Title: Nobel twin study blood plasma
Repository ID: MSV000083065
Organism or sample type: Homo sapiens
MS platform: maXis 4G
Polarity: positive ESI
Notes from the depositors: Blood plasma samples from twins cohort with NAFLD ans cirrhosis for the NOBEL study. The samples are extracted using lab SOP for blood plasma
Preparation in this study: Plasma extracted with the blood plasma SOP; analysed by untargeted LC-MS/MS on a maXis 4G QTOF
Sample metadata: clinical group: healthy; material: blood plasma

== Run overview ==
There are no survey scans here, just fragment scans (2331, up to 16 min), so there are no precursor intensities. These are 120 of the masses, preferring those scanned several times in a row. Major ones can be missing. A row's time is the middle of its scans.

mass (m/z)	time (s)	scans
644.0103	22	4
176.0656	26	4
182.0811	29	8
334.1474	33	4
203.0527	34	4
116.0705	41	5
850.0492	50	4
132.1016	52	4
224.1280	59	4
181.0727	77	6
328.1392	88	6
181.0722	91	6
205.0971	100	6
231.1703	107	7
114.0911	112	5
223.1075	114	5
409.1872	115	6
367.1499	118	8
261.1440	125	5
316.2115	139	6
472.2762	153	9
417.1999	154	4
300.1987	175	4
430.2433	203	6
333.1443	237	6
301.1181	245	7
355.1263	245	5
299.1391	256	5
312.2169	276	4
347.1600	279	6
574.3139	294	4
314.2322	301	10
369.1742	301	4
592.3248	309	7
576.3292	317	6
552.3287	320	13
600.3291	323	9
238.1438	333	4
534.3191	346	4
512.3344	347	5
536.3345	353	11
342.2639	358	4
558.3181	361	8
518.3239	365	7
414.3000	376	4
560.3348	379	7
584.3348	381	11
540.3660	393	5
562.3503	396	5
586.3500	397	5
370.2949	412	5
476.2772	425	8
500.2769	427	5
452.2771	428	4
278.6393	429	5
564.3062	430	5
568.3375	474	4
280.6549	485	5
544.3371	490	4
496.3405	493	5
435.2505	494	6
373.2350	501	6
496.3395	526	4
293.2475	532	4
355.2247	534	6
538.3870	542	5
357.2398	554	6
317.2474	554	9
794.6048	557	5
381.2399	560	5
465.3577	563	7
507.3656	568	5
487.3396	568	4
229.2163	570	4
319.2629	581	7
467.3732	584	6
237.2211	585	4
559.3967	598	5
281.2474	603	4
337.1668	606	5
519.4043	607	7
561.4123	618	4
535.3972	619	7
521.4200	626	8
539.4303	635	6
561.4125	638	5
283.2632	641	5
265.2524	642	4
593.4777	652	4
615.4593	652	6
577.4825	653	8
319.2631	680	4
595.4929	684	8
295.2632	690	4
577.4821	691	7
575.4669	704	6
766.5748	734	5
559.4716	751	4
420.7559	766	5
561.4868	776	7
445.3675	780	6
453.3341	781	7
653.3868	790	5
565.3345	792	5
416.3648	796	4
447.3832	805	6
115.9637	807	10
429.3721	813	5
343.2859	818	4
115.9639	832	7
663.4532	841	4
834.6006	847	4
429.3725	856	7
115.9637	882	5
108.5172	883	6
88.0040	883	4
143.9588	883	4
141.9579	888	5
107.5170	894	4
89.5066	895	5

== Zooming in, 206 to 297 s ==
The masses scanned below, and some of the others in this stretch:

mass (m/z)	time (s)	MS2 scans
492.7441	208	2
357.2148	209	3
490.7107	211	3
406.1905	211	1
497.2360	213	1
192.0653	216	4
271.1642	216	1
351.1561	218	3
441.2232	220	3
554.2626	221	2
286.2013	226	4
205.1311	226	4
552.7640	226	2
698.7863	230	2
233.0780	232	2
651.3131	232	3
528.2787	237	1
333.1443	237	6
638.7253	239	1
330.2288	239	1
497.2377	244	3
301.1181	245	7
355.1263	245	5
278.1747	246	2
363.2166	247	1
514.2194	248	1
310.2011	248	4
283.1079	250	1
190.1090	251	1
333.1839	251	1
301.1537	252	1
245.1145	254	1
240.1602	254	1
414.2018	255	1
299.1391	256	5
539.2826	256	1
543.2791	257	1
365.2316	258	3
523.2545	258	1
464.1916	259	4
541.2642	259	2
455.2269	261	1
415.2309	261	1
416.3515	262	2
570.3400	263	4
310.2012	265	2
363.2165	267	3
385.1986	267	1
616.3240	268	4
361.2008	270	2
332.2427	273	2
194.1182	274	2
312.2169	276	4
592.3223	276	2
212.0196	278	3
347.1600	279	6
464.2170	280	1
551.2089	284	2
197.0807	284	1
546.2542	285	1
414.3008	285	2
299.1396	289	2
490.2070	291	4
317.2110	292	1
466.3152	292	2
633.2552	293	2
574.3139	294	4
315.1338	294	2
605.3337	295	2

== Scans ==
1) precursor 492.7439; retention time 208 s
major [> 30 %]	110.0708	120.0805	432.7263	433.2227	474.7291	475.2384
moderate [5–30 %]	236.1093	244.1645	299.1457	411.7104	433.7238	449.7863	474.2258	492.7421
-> Low-mass fragments fit 120.0805 C8H10N+, 110.0708 C5H8N3+. Often a marker: 120.0805 (phenylalanine immonium), 110.0708 (histidine immonium); isomers are possible. No formula scored well. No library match.

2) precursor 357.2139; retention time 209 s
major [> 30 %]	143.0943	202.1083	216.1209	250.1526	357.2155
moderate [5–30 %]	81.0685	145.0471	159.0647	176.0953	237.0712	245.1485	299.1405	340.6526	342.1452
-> No formula scored well. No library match.

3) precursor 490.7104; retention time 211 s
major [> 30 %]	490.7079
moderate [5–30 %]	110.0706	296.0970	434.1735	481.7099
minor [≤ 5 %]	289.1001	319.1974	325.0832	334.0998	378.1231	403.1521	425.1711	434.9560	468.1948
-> Low-mass fragments fit 110.0706 C5H8N3+. Often a marker: 110.0706 (histidine immonium); isomers are possible. No formula scored well. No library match.

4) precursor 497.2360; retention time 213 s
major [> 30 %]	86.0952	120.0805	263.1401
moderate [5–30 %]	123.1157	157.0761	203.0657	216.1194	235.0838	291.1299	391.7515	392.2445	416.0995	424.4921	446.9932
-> Low-mass fragments fit 157.0761 C10H9N2+, 120.0805 C8H10N+. Often a marker: 120.0805 (phenylalanine immonium); isomers are possible. No formula scored well. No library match.

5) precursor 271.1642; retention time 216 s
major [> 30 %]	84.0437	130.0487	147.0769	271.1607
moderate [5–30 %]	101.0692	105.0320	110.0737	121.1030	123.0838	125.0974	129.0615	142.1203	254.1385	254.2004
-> Neutral losses: NH3 to 254.1385. Low-mass fragments fit 84.0437 C4H6NO+. Often a marker: 84.0437 (glutamate or glutamine fragment); isomers are possible. No formula scored well. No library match.

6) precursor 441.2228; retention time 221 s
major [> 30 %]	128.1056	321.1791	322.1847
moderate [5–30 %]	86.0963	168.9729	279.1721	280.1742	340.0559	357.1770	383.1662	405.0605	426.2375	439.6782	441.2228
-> Ion formula probably C24H34NaO6+. This scan alone may not settle the call. Much of the strong signal is not assigned to this ion.

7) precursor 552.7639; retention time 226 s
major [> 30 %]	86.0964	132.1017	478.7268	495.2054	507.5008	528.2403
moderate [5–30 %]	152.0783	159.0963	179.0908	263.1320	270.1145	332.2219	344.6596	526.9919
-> Low-mass fragments fit 132.1017 C6H14NO2+, 86.0964 C5H12N+. Often a marker: 86.0964 (leucine or isoleucine immonium); isomers are possible. No formula scored well. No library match.

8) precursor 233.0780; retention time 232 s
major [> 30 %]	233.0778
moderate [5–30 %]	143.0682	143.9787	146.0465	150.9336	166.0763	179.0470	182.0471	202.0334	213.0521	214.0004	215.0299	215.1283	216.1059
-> Ion formula probably C11H14NaO4+. Another ion of the same compound would help confirm this.

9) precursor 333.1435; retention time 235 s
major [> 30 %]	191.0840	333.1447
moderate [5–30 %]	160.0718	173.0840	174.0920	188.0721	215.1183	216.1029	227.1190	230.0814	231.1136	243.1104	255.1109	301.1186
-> Ion formula probably C17H21N2O5+. This scan alone may not settle the call.

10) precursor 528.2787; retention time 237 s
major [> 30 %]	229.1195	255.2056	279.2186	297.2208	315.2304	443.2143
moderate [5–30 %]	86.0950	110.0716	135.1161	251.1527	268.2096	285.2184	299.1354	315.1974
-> Low-mass fragments fit 135.1161 C10H15+. No formula scored well. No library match.

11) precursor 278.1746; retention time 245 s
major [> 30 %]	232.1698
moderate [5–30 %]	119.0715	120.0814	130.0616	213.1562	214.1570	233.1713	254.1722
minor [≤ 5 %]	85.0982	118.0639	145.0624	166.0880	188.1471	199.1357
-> Composition C16H24NO3+; not identified further. This scan alone may not settle the call.
Peak formulas, by exact mass: 120.0814 C8H10N+; 232.1698 C15H22NO+

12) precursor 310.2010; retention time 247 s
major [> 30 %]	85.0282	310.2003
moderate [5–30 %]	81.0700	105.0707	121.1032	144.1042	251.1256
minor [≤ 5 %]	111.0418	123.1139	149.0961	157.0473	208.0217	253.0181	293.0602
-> Composition C17H28NO4+; not identified further. This scan alone may not settle the call.
Peak formulas, by exact mass: 81.0700 C6H9+; 85.0282 C4H5O2+; 105.0707 C8H9+; 149.0961 C10H13O+; 310.2003 C17H28NO4+ (precursor)

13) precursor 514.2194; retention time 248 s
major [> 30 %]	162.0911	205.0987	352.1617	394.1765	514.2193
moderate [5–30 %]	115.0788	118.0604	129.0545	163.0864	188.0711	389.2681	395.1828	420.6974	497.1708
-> Ion formula probably C26H32N3O8+. This scan alone may not settle the call.
Peak formulas, by exact mass: 118.0604 C3H8N3O2+; 129.0545 C6H9O3+; 162.0911 C10H12NO+; 163.0864 C9H11N2O+; 188.0711 C11H10NO2+; 352.1617 C17H24N2O6+•; 514.2193 C26H32N3O8+ (precursor)

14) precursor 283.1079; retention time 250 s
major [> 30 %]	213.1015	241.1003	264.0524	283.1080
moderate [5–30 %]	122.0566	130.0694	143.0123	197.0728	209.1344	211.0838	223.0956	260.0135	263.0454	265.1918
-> Ion formula probably C16H15N2O3+. This scan alone may not settle the call. Much of the strong signal is not assigned to this ion.

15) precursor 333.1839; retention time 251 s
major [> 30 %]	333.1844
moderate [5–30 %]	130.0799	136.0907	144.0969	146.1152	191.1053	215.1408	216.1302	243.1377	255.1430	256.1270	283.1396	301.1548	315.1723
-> Neutral losses: H2O to 315.1723. No formula scored well. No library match.

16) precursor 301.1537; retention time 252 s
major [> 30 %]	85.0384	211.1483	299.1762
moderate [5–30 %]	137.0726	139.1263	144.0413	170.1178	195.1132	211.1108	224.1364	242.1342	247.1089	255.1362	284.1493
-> Low-mass fragments fit 170.1178 C9H16NO2+. No formula scored well. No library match.

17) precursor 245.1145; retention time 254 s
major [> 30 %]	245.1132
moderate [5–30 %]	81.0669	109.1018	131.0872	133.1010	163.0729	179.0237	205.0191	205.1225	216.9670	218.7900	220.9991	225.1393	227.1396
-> Ion formula probably C13H18NaO3+.

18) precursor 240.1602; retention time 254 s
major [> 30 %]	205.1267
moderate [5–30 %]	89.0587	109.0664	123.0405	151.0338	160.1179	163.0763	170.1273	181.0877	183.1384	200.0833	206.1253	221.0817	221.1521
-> Ion formula probably C13H22NO3+. This scan alone may not settle the call. Much of the strong signal is not assigned to this ion.

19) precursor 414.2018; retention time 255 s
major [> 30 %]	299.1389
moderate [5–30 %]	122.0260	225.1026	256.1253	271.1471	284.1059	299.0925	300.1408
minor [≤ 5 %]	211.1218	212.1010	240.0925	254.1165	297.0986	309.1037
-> Ion formula probably C22H28N3O5+.
Chance of each structure for C22H27N3O5 [M+H]+: 0.45 O=C(O)C1CCCN1C(=O)CCCCCN1C(=O)C2Cc3ccccc3CN2C1=O; 0.55 not listed
Peak formulas, by exact mass: 225.1026 C14H13N2O+; 254.1165 C16H16NO2+; 271.1471 C21H19+; 284.1059 C20H14NO+; 299.1389 C17H19N2O3+

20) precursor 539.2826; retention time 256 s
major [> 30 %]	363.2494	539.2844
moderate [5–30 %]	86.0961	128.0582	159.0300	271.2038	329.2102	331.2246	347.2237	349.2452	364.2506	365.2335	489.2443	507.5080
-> Neutral losses: C6H8O6 to 363.2494. Low-mass fragments fit 86.0961 C5H12N+. Often a marker: 86.0961 (leucine or isoleucine immonium); isomers are possible. No formula scored well. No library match.

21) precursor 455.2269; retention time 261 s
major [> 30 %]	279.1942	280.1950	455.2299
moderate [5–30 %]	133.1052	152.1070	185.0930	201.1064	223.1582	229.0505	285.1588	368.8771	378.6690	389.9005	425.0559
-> Neutral losses: C6H8O6 to 279.1942. Low-mass fragments fit 152.1070 C9H14NO+. No formula scored well. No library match.

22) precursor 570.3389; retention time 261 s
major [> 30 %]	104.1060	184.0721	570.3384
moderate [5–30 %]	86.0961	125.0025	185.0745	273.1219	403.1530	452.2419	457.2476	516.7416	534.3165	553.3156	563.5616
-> Tentatively the lipid LPC 18:1;O3 (C26H52NO10P, [M+H]+). This scan alone may not settle the call.
Peak formulas, by exact mass: 86.0961 C5H12N+; 104.1060 C5H14NO+; 184.0721 C5H15NO4P+; 534.3165 C26H49NO8P+; 570.3384 C26H53NO10P+ (precursor)

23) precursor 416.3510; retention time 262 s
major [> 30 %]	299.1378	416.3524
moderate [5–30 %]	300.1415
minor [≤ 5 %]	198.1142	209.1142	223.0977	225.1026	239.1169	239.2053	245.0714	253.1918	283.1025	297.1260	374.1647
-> Ion formula probably C27H46NO2+. This scan alone may not settle the call.

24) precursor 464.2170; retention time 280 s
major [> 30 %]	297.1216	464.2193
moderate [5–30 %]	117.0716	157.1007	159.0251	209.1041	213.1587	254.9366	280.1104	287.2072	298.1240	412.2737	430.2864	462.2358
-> Ion formula probably C26H30N3O5+. This scan alone may not settle the call.

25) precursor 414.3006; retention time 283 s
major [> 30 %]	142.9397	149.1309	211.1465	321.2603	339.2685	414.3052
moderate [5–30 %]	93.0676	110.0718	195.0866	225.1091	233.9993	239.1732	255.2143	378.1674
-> Neutral losses: C2H5NO2 to 339.2685. No formula scored well. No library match.

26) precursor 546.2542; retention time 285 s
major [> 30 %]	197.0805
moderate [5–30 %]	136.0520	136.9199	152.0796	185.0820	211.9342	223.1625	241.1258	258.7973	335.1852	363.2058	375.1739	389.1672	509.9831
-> Ion formula probably C25H40NO12+.
Peak formulas, by exact mass: 197.0805 C10H13O4+; 335.1852 C19H27O5+

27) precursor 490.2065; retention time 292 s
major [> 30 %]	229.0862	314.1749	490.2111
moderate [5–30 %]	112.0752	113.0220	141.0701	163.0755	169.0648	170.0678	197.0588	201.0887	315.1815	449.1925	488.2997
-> Ion C25H32NO9+, likely [M+H]+ of C25H31NO9; structure open. Class: Organooxygen compounds.
Chance of each structure for C25H31NO9 [M+H]+: 0.12 COc1cc(C=CC=CC=CC(=O)N2CCCCC2)ccc1OC1OC(C(=O)O)C(O)C(O)C1O (in silico); 0.88 not listed
Peak formulas, by exact mass: 112.0752 C6H10NO+; 141.0701 C11H9+; 163.0755 C10H11O2+; 169.0648 C12H9O+; 197.0588 C13H9O2+; 229.0862 C14H13O3+; 314.1749 C19H24NO3+; 315.1815 C19H25NO3+•; 490.2111 C25H32NO9+ (precursor)

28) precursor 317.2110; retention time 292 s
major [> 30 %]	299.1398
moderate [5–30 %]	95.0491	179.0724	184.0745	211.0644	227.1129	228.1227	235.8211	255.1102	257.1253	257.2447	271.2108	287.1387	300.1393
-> Ion formula probably C20H29O3+. Much of the strong signal is not assigned to this ion.

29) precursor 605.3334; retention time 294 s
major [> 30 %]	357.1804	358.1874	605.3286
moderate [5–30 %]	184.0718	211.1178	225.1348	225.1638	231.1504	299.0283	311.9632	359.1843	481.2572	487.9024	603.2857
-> Ion C34H45N4O6+, likely [M+H]+ of C34H44N4O6; structure open. Class: Tetrapyrroles and derivatives. This scan alone may not settle the call.
Chance of each structure for C34H44N4O6 [M+H]+: 0.10 C=CC1=C(C)C(Cc2[nH]c(CC3N=C(CC4NC(=O)C(C)C4=CC)C(C)=C3CCC(=O)O)c(CCC(=O)OC)c2C)NC1=O; 0.90 not listed
Peak formulas, by exact mass: 184.0718 C7H10N3O3+; 225.1348 C10H17N4O2+; 225.1638 C17H21+; 357.1804 C20H25N2O4+; 358.1874 C20H26N2O4+•; 481.2572 C29H37O6+; 605.3286 C34H45N4O6+ (precursor)

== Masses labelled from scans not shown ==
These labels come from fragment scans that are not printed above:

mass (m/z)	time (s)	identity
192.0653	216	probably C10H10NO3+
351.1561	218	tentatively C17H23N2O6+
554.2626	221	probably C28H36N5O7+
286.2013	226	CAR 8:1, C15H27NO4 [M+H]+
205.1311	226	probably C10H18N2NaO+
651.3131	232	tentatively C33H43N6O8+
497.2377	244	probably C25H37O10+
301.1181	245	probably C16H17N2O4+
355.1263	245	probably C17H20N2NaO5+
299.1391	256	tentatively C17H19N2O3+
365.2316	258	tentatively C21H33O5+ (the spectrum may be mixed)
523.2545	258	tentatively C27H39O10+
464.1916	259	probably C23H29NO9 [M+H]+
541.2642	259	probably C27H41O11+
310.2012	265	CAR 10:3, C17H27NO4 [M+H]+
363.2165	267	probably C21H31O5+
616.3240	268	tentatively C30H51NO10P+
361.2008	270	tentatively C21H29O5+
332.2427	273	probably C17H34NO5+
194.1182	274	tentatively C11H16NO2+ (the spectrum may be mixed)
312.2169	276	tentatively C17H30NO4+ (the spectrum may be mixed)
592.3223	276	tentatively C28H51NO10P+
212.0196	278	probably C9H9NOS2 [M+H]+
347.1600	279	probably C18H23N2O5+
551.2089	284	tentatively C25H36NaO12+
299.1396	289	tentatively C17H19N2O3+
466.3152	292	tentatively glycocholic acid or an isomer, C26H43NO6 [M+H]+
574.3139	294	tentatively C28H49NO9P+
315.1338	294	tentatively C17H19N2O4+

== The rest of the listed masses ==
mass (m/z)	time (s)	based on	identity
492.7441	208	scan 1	not assigned
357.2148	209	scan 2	not assigned
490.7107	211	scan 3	not assigned
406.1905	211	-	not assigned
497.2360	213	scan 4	not assigned
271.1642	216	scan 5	not assigned
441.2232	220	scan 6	tentatively C24H34NaO6+ (the spectrum may be mixed)
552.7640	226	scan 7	not assigned
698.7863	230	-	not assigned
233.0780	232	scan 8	tentatively C11H14NaO4+
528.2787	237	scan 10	not assigned
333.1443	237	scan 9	tentatively C17H21N2O5+
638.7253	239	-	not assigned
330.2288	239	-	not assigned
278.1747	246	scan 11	probably C16H24NO3+
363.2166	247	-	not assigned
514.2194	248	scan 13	tentatively C26H32N3O8+
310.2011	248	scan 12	probably C17H28NO4+
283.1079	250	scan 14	tentatively C16H15N2O3+ (the spectrum may be mixed)
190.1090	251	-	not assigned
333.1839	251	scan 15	not assigned
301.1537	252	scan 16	not assigned
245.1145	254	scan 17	tentatively C13H18NaO3+
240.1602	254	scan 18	tentatively C13H22NO3+ (the spectrum may be mixed)
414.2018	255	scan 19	tentatively C22H28N3O5+
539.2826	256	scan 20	not assigned
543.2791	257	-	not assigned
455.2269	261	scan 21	not assigned
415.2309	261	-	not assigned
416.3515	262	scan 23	tentatively C27H46NO2+
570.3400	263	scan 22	tentatively LPC 18:1;O3, C26H52NO10P [M+H]+
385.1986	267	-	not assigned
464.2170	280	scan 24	tentatively C26H30N3O5+
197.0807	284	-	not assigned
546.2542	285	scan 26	tentatively C25H40NO12+
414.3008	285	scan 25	not assigned
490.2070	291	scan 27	probably C25H31NO9 [M+H]+
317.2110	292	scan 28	tentatively C20H29O3+ (the spectrum may be mixed)
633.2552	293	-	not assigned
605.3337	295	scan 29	probably C34H44N4O6 [M+H]+